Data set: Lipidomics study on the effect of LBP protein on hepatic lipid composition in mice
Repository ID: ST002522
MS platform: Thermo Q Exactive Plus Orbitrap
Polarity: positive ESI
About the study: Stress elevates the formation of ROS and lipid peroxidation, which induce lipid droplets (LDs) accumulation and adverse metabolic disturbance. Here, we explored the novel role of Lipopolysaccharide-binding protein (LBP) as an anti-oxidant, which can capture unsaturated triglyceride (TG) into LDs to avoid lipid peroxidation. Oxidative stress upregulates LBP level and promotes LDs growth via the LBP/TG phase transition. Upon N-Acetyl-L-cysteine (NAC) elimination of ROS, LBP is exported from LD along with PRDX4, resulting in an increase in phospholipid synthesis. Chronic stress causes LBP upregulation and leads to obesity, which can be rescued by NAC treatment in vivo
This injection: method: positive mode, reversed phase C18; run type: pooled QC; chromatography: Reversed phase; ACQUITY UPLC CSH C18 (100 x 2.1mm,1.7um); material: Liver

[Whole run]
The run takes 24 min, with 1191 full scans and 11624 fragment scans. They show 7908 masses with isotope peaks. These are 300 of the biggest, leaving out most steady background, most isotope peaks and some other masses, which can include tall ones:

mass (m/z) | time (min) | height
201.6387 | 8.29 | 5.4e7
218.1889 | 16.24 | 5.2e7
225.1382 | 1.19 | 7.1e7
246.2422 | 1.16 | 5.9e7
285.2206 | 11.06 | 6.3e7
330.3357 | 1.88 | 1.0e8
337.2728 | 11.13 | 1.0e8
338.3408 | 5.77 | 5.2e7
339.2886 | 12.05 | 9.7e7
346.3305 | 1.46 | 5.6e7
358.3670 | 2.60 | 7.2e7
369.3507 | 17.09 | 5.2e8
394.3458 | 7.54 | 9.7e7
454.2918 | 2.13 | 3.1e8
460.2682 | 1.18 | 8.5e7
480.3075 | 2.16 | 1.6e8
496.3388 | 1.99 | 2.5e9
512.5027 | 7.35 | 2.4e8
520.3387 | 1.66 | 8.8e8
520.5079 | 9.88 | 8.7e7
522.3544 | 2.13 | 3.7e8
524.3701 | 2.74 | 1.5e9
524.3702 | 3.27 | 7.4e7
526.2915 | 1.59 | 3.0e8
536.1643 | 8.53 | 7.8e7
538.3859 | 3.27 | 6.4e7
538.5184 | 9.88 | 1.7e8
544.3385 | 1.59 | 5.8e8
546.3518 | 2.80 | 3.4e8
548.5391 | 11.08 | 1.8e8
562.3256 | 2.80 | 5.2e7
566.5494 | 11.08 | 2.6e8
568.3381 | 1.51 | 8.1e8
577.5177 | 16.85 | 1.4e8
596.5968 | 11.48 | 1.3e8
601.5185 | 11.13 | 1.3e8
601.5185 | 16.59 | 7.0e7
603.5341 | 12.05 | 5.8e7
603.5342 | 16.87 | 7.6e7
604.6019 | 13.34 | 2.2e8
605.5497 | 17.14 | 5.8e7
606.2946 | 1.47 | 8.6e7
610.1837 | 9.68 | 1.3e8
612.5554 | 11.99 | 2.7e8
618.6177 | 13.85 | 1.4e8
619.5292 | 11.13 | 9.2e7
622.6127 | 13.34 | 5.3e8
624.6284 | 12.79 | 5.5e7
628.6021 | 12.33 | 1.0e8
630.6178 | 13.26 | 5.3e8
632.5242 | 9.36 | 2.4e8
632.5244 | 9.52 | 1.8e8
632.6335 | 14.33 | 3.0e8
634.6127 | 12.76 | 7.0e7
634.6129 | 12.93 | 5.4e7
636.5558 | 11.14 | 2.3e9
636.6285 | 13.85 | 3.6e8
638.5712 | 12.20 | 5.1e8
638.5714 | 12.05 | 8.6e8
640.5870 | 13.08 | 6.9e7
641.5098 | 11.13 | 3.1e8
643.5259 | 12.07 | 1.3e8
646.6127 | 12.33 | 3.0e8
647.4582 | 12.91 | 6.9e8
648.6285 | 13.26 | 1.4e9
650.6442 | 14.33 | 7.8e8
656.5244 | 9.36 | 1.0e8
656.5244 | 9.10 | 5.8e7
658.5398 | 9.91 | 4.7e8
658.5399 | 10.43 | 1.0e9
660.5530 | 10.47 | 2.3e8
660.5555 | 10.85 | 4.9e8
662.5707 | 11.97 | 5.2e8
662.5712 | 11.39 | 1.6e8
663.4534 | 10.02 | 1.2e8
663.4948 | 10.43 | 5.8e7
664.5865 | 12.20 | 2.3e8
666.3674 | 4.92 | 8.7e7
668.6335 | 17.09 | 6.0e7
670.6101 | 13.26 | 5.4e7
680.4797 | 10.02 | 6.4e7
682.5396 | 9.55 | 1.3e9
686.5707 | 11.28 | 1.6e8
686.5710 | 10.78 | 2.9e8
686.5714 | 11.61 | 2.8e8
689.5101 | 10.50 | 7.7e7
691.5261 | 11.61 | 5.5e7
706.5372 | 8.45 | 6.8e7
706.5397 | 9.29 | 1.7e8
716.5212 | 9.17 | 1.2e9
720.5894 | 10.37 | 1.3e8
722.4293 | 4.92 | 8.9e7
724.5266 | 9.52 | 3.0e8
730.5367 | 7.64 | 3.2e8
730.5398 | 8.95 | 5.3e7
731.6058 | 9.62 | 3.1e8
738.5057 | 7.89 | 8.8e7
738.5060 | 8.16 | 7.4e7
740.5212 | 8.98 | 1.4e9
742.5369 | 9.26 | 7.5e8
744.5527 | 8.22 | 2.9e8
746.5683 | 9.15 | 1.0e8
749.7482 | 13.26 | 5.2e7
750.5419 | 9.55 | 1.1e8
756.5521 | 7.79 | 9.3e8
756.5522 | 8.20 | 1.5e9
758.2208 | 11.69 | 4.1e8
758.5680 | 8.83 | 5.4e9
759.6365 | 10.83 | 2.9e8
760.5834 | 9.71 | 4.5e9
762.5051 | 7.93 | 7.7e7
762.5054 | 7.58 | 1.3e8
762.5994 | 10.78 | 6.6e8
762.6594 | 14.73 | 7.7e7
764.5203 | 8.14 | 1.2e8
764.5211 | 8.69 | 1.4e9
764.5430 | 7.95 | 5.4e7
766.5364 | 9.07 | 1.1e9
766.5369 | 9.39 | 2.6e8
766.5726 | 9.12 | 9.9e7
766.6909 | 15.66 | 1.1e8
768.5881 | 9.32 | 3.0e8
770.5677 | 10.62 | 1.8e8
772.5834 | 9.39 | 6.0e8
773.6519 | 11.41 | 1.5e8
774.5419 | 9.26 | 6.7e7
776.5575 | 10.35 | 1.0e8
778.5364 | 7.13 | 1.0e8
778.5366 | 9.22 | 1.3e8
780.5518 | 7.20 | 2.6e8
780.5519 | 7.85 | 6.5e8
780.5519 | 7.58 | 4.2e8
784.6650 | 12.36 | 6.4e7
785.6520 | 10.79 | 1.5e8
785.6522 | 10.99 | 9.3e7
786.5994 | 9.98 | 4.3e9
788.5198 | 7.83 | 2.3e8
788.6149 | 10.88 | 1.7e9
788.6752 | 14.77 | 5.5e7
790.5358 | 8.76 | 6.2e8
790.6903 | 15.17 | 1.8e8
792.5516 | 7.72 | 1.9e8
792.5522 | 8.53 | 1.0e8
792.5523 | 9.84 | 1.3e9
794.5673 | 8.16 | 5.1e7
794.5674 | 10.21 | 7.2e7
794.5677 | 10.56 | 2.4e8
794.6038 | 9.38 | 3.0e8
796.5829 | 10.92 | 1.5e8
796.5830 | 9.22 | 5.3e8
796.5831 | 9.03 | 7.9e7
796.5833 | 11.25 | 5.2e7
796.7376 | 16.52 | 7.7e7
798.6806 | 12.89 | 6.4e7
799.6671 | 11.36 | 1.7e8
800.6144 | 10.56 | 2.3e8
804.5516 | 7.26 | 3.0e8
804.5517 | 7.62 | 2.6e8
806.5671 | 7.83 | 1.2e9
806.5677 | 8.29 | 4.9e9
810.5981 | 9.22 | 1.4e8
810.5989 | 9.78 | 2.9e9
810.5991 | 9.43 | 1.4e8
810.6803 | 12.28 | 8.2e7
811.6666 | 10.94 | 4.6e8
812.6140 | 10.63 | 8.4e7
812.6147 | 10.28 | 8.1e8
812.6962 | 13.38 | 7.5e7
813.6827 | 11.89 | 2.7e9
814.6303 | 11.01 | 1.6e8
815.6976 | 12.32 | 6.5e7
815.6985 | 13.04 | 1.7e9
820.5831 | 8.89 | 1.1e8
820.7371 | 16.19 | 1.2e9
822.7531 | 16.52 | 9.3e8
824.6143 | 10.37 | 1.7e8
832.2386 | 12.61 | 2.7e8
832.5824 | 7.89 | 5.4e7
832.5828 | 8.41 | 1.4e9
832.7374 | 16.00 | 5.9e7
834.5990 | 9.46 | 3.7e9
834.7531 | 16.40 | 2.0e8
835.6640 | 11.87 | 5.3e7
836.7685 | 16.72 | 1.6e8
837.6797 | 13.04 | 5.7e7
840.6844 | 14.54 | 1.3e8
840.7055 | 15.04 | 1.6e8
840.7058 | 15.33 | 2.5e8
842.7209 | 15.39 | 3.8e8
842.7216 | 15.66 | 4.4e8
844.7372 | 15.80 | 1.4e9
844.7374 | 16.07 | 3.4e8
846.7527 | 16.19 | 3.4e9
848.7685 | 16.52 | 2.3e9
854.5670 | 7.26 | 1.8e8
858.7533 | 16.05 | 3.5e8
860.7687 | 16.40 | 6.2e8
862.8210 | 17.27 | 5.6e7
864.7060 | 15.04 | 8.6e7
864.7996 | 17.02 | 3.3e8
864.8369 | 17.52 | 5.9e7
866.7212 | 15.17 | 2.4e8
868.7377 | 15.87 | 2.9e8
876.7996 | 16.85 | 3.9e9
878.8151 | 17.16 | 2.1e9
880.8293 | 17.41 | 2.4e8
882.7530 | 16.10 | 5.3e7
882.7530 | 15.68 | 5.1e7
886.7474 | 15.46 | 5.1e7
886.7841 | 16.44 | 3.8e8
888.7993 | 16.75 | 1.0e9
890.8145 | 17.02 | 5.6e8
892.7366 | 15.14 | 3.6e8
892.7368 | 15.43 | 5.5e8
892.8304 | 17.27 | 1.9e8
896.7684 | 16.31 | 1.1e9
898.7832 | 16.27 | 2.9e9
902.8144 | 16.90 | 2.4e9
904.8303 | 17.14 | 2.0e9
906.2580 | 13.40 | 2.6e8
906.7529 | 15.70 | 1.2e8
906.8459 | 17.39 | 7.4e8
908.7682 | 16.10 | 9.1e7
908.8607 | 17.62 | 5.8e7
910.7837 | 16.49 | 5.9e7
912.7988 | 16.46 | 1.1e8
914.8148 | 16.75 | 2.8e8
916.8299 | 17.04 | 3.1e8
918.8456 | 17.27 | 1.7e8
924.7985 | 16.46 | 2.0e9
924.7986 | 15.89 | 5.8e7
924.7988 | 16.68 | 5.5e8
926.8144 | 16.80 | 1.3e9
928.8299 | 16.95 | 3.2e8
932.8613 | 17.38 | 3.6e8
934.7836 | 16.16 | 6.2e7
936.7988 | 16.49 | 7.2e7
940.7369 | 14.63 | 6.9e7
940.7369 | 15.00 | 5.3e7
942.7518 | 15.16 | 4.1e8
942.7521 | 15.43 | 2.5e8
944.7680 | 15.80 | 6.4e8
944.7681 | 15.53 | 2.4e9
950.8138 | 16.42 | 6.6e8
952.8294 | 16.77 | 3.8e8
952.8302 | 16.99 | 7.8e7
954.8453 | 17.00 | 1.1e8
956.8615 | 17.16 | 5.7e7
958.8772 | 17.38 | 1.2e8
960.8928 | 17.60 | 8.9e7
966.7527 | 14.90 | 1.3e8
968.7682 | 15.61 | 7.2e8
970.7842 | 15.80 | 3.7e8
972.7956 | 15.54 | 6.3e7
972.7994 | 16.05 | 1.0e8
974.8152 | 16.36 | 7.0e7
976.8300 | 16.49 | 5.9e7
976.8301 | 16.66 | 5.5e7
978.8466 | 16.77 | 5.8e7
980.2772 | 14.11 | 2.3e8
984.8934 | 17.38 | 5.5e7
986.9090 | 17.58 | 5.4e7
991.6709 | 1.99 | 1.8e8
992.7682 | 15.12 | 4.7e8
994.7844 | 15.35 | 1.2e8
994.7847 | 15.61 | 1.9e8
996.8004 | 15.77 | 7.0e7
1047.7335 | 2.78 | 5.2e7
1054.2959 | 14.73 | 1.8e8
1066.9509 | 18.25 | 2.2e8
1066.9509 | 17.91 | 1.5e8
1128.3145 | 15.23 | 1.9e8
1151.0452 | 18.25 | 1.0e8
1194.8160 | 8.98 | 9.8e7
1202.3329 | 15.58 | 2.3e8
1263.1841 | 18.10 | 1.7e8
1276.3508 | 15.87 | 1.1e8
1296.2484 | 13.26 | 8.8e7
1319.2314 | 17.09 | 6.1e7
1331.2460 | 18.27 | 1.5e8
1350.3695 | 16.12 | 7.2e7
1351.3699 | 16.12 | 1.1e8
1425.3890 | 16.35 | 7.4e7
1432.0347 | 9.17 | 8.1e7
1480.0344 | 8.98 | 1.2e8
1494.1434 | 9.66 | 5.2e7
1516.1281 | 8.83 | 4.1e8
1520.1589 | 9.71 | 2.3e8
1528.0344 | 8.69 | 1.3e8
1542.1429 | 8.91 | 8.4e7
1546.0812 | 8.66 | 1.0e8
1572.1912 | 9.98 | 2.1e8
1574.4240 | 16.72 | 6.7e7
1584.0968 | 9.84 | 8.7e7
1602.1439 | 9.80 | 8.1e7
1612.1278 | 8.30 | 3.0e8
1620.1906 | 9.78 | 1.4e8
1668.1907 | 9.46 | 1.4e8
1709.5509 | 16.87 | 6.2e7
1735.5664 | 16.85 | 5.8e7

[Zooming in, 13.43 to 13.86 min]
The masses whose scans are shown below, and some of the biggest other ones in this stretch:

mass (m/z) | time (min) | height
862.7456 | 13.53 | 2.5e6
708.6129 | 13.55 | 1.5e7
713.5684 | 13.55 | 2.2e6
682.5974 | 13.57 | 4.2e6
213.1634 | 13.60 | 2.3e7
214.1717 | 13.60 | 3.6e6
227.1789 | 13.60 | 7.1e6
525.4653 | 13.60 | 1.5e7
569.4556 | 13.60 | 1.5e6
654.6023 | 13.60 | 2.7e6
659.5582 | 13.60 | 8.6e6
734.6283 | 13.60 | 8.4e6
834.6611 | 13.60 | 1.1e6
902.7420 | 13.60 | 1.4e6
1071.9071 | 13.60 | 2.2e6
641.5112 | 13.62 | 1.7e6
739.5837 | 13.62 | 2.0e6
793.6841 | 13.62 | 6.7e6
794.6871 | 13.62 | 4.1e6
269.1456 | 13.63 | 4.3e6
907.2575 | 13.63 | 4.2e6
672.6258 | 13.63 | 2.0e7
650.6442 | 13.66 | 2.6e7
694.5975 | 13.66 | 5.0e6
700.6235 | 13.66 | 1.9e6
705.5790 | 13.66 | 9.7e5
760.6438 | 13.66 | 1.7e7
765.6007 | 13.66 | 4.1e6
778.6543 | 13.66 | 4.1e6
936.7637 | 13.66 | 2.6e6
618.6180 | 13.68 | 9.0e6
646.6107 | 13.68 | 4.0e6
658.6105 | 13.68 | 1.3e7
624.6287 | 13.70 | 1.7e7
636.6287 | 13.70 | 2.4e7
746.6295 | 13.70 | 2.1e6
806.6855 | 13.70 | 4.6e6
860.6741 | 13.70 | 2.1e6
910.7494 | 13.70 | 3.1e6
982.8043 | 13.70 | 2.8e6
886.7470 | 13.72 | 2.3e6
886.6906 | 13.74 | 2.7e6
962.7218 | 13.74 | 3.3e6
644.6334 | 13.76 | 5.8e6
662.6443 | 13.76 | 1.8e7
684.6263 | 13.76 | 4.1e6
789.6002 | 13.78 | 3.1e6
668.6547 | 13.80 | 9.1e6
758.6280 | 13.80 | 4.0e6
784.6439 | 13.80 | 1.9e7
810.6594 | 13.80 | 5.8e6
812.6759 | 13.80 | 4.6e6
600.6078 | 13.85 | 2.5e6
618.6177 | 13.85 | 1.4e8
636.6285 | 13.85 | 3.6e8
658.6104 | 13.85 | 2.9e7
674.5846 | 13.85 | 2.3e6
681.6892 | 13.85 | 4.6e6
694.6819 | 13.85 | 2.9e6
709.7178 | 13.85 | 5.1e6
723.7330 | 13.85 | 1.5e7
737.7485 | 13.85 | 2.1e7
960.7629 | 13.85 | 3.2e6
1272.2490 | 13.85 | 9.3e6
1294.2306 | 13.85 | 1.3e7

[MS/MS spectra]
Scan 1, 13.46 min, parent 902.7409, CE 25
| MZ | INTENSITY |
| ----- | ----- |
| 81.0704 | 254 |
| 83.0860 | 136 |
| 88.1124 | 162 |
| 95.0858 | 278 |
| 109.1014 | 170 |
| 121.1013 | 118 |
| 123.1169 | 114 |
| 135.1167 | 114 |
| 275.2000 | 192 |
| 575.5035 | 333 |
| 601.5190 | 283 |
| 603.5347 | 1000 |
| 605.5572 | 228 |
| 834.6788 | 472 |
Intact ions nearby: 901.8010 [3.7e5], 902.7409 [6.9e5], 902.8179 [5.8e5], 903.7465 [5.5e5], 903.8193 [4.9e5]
Tentative composition C55H100NO8+.
Assigned peaks: 81.0704: C6H9+; 83.0860: C6H11+; 95.0858: C7H11+; 109.1014: C8H13+; 121.1013: C9H13+; 123.1169: C9H15+; 135.1167: C10H15+; 275.2000: C18H27O2+; 575.5035: C37H67O4+; 601.5190: C39H69O4+; 603.5347: C39H71O4+; 834.6788: C54H90O6+•

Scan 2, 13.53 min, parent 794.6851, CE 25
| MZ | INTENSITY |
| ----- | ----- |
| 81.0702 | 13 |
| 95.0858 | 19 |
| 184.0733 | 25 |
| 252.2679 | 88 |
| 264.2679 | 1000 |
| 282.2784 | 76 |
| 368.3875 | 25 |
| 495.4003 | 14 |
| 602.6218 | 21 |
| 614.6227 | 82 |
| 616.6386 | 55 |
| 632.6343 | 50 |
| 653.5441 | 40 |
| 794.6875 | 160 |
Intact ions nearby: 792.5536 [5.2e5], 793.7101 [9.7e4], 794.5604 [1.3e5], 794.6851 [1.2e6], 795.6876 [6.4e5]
Composition C48H92NO7+; not identified further.

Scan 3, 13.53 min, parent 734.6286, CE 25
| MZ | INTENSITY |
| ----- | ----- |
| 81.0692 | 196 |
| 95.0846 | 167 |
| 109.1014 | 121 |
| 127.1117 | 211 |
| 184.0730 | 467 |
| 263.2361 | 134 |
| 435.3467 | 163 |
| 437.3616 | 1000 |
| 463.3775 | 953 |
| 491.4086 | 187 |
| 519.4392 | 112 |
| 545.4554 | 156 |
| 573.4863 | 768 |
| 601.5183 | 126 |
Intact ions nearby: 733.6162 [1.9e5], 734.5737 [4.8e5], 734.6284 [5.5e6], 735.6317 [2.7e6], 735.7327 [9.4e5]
[M+NH4]+ of TG 42:3, C45H80O6 (rule-based lipid annotation).
Assigned peaks: 81.0692: C6H9+; 109.1014: C8H13+; 127.1117: C8H15O+; 435.3467: C27H47O4+; 437.3616: C27H49O4+; 463.3775: C29H51O4+; 491.4086: C31H55O4+; 545.4554: C35H61O4+; 601.5183: C39H69O4+

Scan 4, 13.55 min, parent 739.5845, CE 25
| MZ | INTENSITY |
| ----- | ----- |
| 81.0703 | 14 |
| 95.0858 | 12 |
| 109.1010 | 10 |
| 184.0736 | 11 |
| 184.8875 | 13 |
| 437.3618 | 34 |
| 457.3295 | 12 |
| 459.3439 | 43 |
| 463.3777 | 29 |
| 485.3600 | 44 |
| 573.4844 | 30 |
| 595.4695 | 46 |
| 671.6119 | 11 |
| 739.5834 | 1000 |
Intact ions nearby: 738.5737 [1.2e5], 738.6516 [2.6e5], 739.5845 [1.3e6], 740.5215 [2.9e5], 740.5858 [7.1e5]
Appears at about the same time as scan 3, and together they fit one molecule, C45H80O6, as [M+NH4]+ there and [M+Na]+ here. So this ion is probably C45H80NaO6+.
Assigned peaks: 81.0703: C6H9+; 95.0858: C7H11+; 109.1010: C8H13+; 457.3295: C27H46NaO4+; 459.3439: C27H48NaO4+; 485.3600: C29H50NaO4+; 573.4844: C35H66NaO4+; 595.4695: C37H64NaO4+; 739.5834: precursor

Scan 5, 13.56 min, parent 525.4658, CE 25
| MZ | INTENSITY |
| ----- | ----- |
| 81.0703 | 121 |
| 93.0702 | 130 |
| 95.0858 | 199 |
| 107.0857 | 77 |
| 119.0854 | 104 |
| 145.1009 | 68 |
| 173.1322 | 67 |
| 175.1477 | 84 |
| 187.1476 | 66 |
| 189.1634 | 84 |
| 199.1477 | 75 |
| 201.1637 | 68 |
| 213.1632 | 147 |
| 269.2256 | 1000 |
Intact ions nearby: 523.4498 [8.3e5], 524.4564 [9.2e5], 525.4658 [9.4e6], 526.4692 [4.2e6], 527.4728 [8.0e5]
Composition C36H61O2+; not identified further.

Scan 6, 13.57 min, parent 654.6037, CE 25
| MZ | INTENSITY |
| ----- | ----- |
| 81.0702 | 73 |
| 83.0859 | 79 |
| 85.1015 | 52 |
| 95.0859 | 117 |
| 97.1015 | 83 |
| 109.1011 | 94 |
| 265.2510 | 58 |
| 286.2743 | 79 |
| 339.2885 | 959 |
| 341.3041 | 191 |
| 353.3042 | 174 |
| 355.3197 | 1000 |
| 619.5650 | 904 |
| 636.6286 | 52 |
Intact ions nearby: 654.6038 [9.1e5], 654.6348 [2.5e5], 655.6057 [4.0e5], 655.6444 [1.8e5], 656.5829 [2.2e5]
Fragments are those of a diacylglycerol. Mass fits DG 18:1_19:0, C40H76O5, as [M+NH4]+. Double-bond positions are not determined.
Assigned peaks: 81.0702: C6H9+; 83.0859: C6H11+; 85.1015: C6H13+; 95.0859: C7H11+; 97.1015: C7H13+; 109.1011: C8H13+; 286.2743: C17H36NO2+; 619.5650: C40H75O4+ (H2O + NH3 lost)

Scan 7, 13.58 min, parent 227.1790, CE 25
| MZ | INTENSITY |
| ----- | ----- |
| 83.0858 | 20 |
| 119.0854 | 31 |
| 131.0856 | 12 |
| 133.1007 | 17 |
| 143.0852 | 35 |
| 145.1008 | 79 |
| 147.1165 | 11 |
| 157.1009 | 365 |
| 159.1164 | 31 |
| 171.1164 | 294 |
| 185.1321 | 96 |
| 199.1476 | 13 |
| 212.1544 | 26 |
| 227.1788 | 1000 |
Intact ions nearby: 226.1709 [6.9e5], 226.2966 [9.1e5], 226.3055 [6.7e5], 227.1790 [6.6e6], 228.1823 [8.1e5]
Composition C17H23+; not identified further. Estimated probability 1.00.
Assigned peaks: 83.0858: C6H11+; 119.0854: C9H11+; 133.1007: C10H13+ (C7H10 lost); 143.0852: C11H11+ (C6H12 lost); 145.1008: C11H13+ (C6H10 lost); 157.1009: C12H13+ (C5H10 lost); 159.1164: C12H15+ (C5H8 lost); 171.1164: C13H15+ (C4H8 lost); 185.1321: C14H17+ (C3H6 lost); 227.1788: precursor
Structure candidates for C17H24O [M+H-H2O]+, most likely first: 1,1,4a,6-tetramethyl-3,4,9,9a-tetrahydro-2H-fluoren-9-ol, Cc1ccc2c(c1)C1(C)CCCC(C)(C)C1C2O (20%); 1,4a,7-trimethyl-2,3,4,9,10,10a-hexahydrophenanthren-1-ol, Cc1ccc2c(c1)CCC1C(C)(O)CCCC21C (4%); 1,4a,6-trimethyl-2,3,4,9,10,10a-hexahydrophenanthren-1-ol, Cc1ccc2c(c1)C1(C)CCCC(C)(O)C1CC2 (4%); Cc1ccc2c(c1)CCC(C)(O)CCC1(C)CC21 (3%); 1,1,4a,9-tetramethyl-2,3,4,9a-tetrahydrofluoren-9-ol, CC1(C)CCCC2(C)c3ccccc3C(C)(O)C12 (3%); something else (66%)

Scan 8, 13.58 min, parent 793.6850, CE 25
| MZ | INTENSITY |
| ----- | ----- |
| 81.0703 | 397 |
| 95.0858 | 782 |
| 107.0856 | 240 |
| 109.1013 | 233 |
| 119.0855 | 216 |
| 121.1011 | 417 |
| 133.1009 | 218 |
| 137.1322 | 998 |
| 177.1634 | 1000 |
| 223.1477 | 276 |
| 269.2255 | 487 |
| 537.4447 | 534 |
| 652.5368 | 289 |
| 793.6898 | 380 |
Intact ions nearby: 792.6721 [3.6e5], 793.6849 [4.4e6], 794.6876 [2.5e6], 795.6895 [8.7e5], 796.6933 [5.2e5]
Low-mass fragments fit 137.1322 C10H17+, 133.1009 C10H13+, 121.1011 C9H13+, 119.0855 C9H11+, 109.1013 C8H13+, 107.0856 C8H11+, 95.0858 C7H11+, 81.0703 C6H9+.

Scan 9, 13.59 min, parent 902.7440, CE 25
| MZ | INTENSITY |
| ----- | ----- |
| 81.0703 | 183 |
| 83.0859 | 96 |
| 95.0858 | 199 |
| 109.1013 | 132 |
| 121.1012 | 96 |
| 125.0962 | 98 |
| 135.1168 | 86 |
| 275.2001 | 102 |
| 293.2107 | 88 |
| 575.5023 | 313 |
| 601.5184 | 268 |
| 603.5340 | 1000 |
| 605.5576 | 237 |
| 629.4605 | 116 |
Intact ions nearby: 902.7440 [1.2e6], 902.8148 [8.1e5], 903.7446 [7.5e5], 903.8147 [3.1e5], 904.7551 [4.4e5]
Low-mass fragments fit 135.1168 C10H15+, 125.0962 C8H13O+, 121.1012 C9H13+, 109.1013 C8H13+, 95.0858 C7H11+, 83.0859 C6H11+, 81.0703 C6H9+.

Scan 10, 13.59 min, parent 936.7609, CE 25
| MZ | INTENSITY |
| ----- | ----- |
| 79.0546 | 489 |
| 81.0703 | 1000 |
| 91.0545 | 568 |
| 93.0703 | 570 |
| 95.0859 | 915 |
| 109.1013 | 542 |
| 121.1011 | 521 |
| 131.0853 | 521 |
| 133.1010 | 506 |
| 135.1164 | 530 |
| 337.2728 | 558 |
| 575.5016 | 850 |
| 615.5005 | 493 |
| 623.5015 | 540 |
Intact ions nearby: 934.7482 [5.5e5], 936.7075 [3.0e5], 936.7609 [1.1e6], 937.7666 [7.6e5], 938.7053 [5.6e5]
Tentative composition C59H102NO7+.
Assigned peaks: 79.0546: C6H7+; 81.0703: C6H9+; 91.0545: C7H7+; 93.0703: C7H9+; 95.0859: C7H11+; 109.1013: C8H13+; 121.1011: C9H13+; 131.0853: C10H11+; 133.1010: C10H13+; 135.1164: C10H15+; 615.5005: C39H67O5+

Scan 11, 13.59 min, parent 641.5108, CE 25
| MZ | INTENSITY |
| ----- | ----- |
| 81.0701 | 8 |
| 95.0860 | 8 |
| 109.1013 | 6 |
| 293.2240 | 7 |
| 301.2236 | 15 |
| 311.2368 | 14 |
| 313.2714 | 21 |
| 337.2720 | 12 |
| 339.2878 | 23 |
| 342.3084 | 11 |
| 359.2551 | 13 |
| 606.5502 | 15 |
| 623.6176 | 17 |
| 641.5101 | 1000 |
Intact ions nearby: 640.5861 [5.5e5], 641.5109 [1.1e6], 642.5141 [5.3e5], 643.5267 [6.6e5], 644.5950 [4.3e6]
Low-mass fragments fit 109.1013 C8H13+, 95.0860 C7H11+, 81.0701 C6H9+.

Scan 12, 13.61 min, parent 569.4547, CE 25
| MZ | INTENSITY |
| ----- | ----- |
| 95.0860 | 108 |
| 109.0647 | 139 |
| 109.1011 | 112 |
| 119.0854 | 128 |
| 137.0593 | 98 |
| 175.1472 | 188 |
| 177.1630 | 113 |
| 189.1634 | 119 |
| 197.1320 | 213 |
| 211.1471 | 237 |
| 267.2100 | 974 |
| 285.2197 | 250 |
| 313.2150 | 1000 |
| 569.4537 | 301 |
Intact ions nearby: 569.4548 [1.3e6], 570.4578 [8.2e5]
Tentative composition C37H61O4+.

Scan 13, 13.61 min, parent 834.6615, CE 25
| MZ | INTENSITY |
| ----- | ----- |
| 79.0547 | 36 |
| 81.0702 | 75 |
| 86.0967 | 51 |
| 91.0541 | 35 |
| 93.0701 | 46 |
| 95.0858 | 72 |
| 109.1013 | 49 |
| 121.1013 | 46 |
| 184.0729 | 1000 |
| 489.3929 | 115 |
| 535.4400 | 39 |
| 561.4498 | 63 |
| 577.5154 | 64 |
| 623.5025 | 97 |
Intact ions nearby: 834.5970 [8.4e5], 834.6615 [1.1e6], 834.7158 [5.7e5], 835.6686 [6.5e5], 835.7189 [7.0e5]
Low-mass fragments fit 95.0858 C7H11+, 86.0967 C5H12N+, 81.0702 C6H9+. The spectrum may be mixed.

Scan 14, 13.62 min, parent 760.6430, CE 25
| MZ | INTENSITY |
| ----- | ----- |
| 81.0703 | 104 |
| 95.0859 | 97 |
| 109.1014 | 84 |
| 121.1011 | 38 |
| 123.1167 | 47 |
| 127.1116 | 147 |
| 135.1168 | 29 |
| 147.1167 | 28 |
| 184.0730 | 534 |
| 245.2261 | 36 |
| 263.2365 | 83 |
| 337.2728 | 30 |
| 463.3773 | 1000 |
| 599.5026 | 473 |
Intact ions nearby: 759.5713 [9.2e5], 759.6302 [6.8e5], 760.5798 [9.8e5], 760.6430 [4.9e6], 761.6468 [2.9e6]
Lipid: TG 44:4 (C47H82O6, [M+NH4]+). Only the total of carbons and double bonds is known.
Assigned peaks: 81.0703: C6H9+; 95.0859: C7H11+; 109.1014: C8H13+; 123.1167: C9H15+; 127.1116: C8H15O+; 263.2365: C18H31O+; 463.3773: C29H51O4+; 599.5026: C39H67O4+

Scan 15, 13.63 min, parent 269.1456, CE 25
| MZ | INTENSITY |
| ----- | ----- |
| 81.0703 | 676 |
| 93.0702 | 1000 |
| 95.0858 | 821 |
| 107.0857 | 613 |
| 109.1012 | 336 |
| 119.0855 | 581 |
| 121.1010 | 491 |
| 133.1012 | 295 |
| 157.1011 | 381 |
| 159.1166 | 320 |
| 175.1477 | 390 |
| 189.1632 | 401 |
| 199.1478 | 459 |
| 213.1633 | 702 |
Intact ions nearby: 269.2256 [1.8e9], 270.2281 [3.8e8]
Low-mass fragments fit 109.1012 C8H13+, 95.0858 C7H11+, 81.0703 C6H9+. The spectrum may be mixed.

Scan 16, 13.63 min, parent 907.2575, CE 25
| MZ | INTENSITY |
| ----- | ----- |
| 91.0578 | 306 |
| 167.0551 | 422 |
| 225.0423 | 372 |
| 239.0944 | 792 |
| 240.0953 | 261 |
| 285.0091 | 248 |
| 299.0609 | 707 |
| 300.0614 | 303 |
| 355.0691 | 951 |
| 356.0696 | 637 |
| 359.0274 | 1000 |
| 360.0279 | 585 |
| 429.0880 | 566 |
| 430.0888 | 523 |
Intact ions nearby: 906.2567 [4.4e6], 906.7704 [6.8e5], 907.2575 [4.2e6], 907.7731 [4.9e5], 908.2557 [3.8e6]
Reads as siloxane background ion. Estimated probability 0.95.

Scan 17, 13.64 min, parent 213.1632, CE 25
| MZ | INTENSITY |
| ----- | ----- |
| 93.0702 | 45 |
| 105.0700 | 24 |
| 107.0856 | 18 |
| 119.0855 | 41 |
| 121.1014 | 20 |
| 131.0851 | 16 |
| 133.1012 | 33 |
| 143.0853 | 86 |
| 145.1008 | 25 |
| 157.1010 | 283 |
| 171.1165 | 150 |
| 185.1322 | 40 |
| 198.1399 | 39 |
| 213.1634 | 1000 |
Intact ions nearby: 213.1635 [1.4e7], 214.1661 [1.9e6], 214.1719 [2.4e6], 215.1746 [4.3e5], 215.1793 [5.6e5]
Composition C16H21+; not identified further. Estimated probability 1.00.
Assigned peaks: 93.0702: C7H9+; 105.0700: C8H9+; 107.0856: C8H11+; 119.0855: C9H11+ (C7H10 lost); 121.1014: C9H13+ (C7H8 lost); 131.0851: C10H11+ (C6H10 lost); 133.1012: C10H13+ (C6H8 lost); 143.0853: C11H11+ (C5H10 lost); 145.1008: C11H13+ (C5H8 lost); 157.1010: C12H13+ (C4H8 lost); 171.1165: C13H15+ (C3H6 lost); 185.1322: C14H17+ (C2H4 lost); 198.1399: C15H18+•; 213.1634: precursor

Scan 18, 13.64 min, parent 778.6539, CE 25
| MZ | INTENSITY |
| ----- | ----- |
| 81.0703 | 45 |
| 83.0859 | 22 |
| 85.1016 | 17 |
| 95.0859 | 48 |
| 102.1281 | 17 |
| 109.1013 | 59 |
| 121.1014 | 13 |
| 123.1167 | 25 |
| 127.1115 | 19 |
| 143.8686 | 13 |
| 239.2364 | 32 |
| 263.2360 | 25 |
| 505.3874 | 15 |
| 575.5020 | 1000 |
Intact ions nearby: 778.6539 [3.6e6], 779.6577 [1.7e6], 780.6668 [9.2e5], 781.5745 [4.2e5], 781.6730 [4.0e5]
Tentative composition C47H88NO7+. Another ion of the same compound would help confirm this.

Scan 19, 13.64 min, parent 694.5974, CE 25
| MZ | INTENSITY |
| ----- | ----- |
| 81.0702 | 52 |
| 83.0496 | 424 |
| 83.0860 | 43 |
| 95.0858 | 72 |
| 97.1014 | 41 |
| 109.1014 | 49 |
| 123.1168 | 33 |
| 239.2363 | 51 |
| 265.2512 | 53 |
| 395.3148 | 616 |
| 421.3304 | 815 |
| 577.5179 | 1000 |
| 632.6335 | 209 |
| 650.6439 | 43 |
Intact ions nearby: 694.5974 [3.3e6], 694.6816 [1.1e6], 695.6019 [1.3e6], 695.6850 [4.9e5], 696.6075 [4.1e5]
Tentative composition C42H80NO6+.
Assigned peaks: 81.0702: C6H9+; 83.0496: C5H7O+; 83.0860: C6H11+; 95.0858: C7H11+; 97.1014: C7H13+; 109.1014: C8H13+; 395.3148: C24H43O4+; 421.3304: C26H45O4+; 577.5179: C37H69O4+

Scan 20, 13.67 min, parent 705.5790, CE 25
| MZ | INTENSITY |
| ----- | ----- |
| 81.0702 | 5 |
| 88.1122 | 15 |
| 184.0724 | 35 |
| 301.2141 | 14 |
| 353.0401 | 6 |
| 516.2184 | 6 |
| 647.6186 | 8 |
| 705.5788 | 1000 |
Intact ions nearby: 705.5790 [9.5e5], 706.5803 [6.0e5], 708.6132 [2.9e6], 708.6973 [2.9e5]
Low-mass fragments fit 88.1122 C5H14N+, 81.0702 C6H9+.

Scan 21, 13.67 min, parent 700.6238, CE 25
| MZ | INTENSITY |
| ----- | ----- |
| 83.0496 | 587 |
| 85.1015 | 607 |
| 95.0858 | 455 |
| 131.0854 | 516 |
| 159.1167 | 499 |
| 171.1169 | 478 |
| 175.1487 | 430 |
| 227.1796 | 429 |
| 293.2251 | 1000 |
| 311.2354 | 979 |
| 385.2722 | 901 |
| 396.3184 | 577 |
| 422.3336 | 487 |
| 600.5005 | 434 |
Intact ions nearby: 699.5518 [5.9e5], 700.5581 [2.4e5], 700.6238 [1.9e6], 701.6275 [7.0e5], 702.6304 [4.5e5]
Tentative composition C45H82NO4+. A better scan would help confirm this. Estimated probability 0.75.
Assigned peaks: 83.0496: C5H7O+; 85.1015: C6H13+; 95.0858: C7H11+; 131.0854: C10H11+; 159.1167: C12H15+; 171.1169: C13H15+; 175.1487: C13H19+; 227.1796: C17H23+; 600.5005: C38H66NO4+

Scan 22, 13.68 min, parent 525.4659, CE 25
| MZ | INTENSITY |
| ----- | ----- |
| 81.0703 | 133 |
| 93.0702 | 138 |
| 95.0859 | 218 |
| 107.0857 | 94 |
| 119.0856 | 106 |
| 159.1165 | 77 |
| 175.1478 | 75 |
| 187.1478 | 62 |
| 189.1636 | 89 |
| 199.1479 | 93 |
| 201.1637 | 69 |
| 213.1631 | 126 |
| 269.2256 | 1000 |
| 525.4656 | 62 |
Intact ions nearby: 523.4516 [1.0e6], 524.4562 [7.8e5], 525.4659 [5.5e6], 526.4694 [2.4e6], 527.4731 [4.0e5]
Composition C36H61O2+; not identified further.

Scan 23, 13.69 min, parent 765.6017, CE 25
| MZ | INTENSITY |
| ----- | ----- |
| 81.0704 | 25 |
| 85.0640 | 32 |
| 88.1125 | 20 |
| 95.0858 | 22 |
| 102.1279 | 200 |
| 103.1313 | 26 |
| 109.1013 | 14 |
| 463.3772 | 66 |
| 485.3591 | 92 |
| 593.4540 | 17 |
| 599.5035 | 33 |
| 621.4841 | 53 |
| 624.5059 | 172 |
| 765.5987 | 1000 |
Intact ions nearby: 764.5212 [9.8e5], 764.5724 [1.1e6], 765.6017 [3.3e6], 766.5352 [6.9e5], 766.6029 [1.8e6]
Comes out with scan 14, and together they fit one molecule, C47H82O6, as [M+NH4]+ there and [M+Na]+ here. The ion is then C47H82NaO6+.

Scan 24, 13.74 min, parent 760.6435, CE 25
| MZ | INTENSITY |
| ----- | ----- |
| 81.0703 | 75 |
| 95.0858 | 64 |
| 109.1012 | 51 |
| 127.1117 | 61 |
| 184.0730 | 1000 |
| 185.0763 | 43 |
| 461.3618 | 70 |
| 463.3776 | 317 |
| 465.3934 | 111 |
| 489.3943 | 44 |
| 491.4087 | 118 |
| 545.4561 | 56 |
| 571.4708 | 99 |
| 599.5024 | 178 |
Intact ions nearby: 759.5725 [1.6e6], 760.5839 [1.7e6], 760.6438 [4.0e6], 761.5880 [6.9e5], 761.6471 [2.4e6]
Level 3: TG 44:4 | C47H82O6 | [M+NH4]+.
Assigned peaks: 81.0703: C6H9+; 95.0858: C7H11+; 109.1012: C8H13+; 127.1117: C8H15O+; 461.3618: C29H49O4+; 463.3776: C29H51O4+; 465.3934: C29H53O4+; 489.3943: C31H53O4+; 491.4087: C31H55O4+; 545.4561: C35H61O4+; 571.4708: C37H63O4+; 599.5024: C39H67O4+

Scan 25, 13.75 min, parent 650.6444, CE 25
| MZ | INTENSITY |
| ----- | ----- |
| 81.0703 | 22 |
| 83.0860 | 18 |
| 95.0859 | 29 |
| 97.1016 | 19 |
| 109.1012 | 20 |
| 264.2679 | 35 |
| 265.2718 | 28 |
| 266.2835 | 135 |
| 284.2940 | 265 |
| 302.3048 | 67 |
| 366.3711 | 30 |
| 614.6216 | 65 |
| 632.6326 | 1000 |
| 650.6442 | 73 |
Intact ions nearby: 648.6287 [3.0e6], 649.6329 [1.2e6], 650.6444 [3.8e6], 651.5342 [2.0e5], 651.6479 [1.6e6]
Composition C42H84NO3+; not identified further. Estimated probability 1.00.
Assigned peaks: 302.3048: C18H40NO2+; 632.6326: C42H82NO2+ (H2O lost); 650.6442: precursor

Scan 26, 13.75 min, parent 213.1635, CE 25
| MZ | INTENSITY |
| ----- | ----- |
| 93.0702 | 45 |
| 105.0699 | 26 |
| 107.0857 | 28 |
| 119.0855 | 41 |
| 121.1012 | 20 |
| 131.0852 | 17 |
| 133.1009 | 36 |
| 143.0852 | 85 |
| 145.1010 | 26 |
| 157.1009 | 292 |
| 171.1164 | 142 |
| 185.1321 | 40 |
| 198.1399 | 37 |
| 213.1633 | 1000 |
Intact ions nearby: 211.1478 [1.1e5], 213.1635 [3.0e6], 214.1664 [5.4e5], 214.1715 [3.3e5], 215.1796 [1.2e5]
Composition C16H21+; not identified further. Estimated probability 1.00.
Assigned peaks: 93.0702: C7H9+; 105.0699: C8H9+; 107.0857: C8H11+; 119.0855: C9H11+ (C7H10 lost); 121.1012: C9H13+ (C7H8 lost); 131.0852: C10H11+ (C6H10 lost); 133.1009: C10H13+ (C6H8 lost); 143.0852: C11H11+ (C5H10 lost); 145.1010: C11H13+ (C5H8 lost); 157.1009: C12H13+ (C4H8 lost); 171.1164: C13H15+ (C3H6 lost); 185.1321: C14H17+ (C2H4 lost); 198.1399: C15H18+•; 213.1633: precursor

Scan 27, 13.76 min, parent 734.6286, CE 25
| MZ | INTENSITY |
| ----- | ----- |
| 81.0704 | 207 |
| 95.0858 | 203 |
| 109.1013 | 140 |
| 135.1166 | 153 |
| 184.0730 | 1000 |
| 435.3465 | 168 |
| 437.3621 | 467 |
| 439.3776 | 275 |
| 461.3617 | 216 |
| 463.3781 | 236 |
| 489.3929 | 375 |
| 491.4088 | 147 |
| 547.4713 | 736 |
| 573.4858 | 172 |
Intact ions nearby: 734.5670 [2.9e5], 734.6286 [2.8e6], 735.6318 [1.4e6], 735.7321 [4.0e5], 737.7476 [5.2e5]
Lipid: TG 42:3 (C45H80O6, [M+NH4]+).
Assigned peaks: 81.0704: C6H9+; 95.0858: C7H11+; 109.1013: C8H13+; 135.1166: C10H15+; 435.3465: C27H47O4+; 437.3621: C27H49O4+; 439.3776: C27H51O4+; 461.3617: C29H49O4+; 463.3781: C29H51O4+; 489.3929: C31H53O4+; 491.4088: C31H55O4+; 547.4713: C35H63O4+

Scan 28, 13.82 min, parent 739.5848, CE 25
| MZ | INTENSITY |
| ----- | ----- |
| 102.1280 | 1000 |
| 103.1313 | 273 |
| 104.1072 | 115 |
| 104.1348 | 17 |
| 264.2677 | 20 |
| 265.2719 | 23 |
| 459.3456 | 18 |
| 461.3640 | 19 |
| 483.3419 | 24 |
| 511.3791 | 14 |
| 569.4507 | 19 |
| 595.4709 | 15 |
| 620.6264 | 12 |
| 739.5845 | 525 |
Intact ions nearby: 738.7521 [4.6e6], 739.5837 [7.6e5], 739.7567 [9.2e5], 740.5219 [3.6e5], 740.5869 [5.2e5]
This mass peaks at the same time as that of scan 3, and the two masses fit one molecule, C45H80O6, as [M+NH4]+ there and [M+Na]+ here. That would make the ion C45H80NaO6+.

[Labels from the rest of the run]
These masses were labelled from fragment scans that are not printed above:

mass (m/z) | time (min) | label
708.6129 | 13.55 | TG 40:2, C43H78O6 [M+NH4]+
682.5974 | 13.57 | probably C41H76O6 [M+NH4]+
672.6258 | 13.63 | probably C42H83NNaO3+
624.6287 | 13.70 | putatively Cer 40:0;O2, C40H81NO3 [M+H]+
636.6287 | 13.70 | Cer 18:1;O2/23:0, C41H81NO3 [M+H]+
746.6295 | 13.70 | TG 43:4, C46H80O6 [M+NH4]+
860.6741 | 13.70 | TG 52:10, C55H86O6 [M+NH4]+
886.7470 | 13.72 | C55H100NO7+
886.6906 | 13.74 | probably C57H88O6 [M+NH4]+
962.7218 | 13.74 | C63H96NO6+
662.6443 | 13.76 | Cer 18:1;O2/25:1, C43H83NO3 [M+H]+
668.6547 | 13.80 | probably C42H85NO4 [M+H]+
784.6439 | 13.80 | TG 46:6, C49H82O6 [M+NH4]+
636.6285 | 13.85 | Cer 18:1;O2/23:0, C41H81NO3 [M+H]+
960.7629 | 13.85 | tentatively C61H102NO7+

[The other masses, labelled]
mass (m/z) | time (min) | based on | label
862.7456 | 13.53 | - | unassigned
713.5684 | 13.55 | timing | probably [M+Na]+ of the molecule that gives 708.6129 (TG 40:2)
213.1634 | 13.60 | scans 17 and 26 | C16H21+
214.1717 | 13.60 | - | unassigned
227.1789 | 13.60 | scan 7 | C17H23+
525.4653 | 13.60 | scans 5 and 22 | probably C36H61O2+
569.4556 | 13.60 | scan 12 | tentatively C37H61O4+
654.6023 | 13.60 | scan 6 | DG 18:1_19:0, C40H76O5 [M+NH4]+
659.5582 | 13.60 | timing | probably [M+Na]+ of the molecule that gives 654.6023 (DG 18:1_19:0)
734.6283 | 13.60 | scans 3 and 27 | TG 42:3, C45H80O6 [M+NH4]+
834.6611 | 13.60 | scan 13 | unassigned
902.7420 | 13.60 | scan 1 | tentatively C55H100NO8+
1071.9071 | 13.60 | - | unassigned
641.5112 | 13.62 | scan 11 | unassigned
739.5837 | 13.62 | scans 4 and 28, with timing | probably [M+Na]+ of the molecule that gives 734.6283 (TG 42:3)
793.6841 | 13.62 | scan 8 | unassigned
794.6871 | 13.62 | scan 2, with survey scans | probably an isotope peak of 793.6841, and not the ion that its scan alone suggests
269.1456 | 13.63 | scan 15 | unassigned
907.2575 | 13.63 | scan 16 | probably a siloxane background ion
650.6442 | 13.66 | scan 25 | C42H84NO3+
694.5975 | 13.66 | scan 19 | tentatively C42H80NO6+
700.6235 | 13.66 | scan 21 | tentatively C45H82NO4+
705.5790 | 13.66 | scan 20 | unassigned
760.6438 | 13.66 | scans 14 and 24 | TG 44:4, C47H82O6 [M+NH4]+
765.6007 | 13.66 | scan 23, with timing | probably [M+Na]+ of the molecule that gives 760.6438 (TG 44:4)
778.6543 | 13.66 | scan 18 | tentatively C47H88NO7+
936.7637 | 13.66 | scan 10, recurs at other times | tentatively C59H102NO7+ (perhaps background, or a peak's tail)
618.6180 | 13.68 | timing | probably [M+H-H2O]+ of the molecule that gives 636.6287 (Cer 18:1;O2/23:0)
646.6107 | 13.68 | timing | probably [M+Na]+ of the molecule that gives 624.6287 (putatively Cer 40:0;O2)
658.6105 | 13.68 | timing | probably [M+Na]+ of the molecule that gives 636.6287 (Cer 18:1;O2/23:0)
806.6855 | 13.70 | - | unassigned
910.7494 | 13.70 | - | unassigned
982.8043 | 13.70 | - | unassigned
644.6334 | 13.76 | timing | probably [M+H-H2O]+ of the molecule that gives 662.6443 (Cer 18:1;O2/25:1)
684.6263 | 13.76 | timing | probably [M+Na]+ of the molecule that gives 662.6443 (Cer 18:1;O2/25:1)
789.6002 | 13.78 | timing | probably [M+Na]+ of the molecule that gives 784.6439 (TG 46:6)
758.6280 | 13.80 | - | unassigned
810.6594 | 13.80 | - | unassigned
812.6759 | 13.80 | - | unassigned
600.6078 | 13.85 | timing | probably [M+H-2H2O]+ of the molecule that gives 636.6285 (Cer 18:1;O2/23:0)
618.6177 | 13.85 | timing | probably [M+H-H2O]+ of the molecule that gives 636.6285 (Cer 18:1;O2/23:0)
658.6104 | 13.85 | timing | probably [M+Na]+ of the molecule that gives 636.6285 (Cer 18:1;O2/23:0)
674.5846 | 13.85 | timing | probably [M+K]+ of the molecule that gives 636.6285 (Cer 18:1;O2/23:0)
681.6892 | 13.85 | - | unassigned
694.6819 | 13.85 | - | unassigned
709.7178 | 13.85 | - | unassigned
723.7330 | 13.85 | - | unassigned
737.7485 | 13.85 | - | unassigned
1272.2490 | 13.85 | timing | probably [2M+H]+ of the molecule that gives 636.6285 (Cer 18:1;O2/23:0)
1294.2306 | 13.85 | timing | probably [2M+Na]+ of the molecule that gives 636.6285 (Cer 18:1;O2/23:0)

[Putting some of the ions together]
- At 13.55 min, 2 masses probably come from one molecule, TG 40:2 (C43H78O6): 708.6129 [M+NH4]+ and 713.5684 [M+Na]+.
- At 13.60 min, 2 masses probably come from one molecule, TG 42:3 (C45H80O6): 734.6283 [M+NH4]+ and 739.5837 [M+Na]+.
- At 13.60 min, 2 masses probably come from one molecule, DG 18:1_19:0 (C40H76O5): 654.6023 [M+NH4]+ and 659.5582 [M+Na]+.
- At 13.66 min, 2 masses probably come from one molecule, TG 44:4 (C47H82O6): 760.6438 [M+NH4]+ and 765.6007 [M+Na]+.
- At 13.70 min, 3 masses probably come from one molecule, Cer 18:1;O2/23:0 (C41H81NO3): 636.6287 [M+H]+, 658.6105 [M+Na]+ and 618.6180 [M+H-H2O]+.
- At 13.70 min, 2 masses probably come from one molecule, putatively Cer 40:0;O2 (C40H81NO3): 624.6287 [M+H]+ and 646.6107 [M+Na]+.
- At 13.76 min, 3 masses probably come from one molecule, Cer 18:1;O2/25:1 (C43H83NO3): 662.6443 [M+H]+, 684.6263 [M+Na]+ and 644.6334 [M+H-H2O]+.
- At 13.80 min, 2 masses probably come from one molecule, TG 46:6 (C49H82O6): 784.6439 [M+NH4]+ and 789.6002 [M+Na]+.
- At 13.85 min, 7 masses probably come from one molecule, Cer 18:1;O2/23:0 (C41H81NO3): 636.6285 [M+H]+, 658.6104 [M+Na]+, 674.5846 [M+K]+, 618.6177 [M+H-H2O]+, 600.6078 [M+H-2H2O]+, 1272.2490 [2M+H]+ and 1294.2306 [2M+Na]+.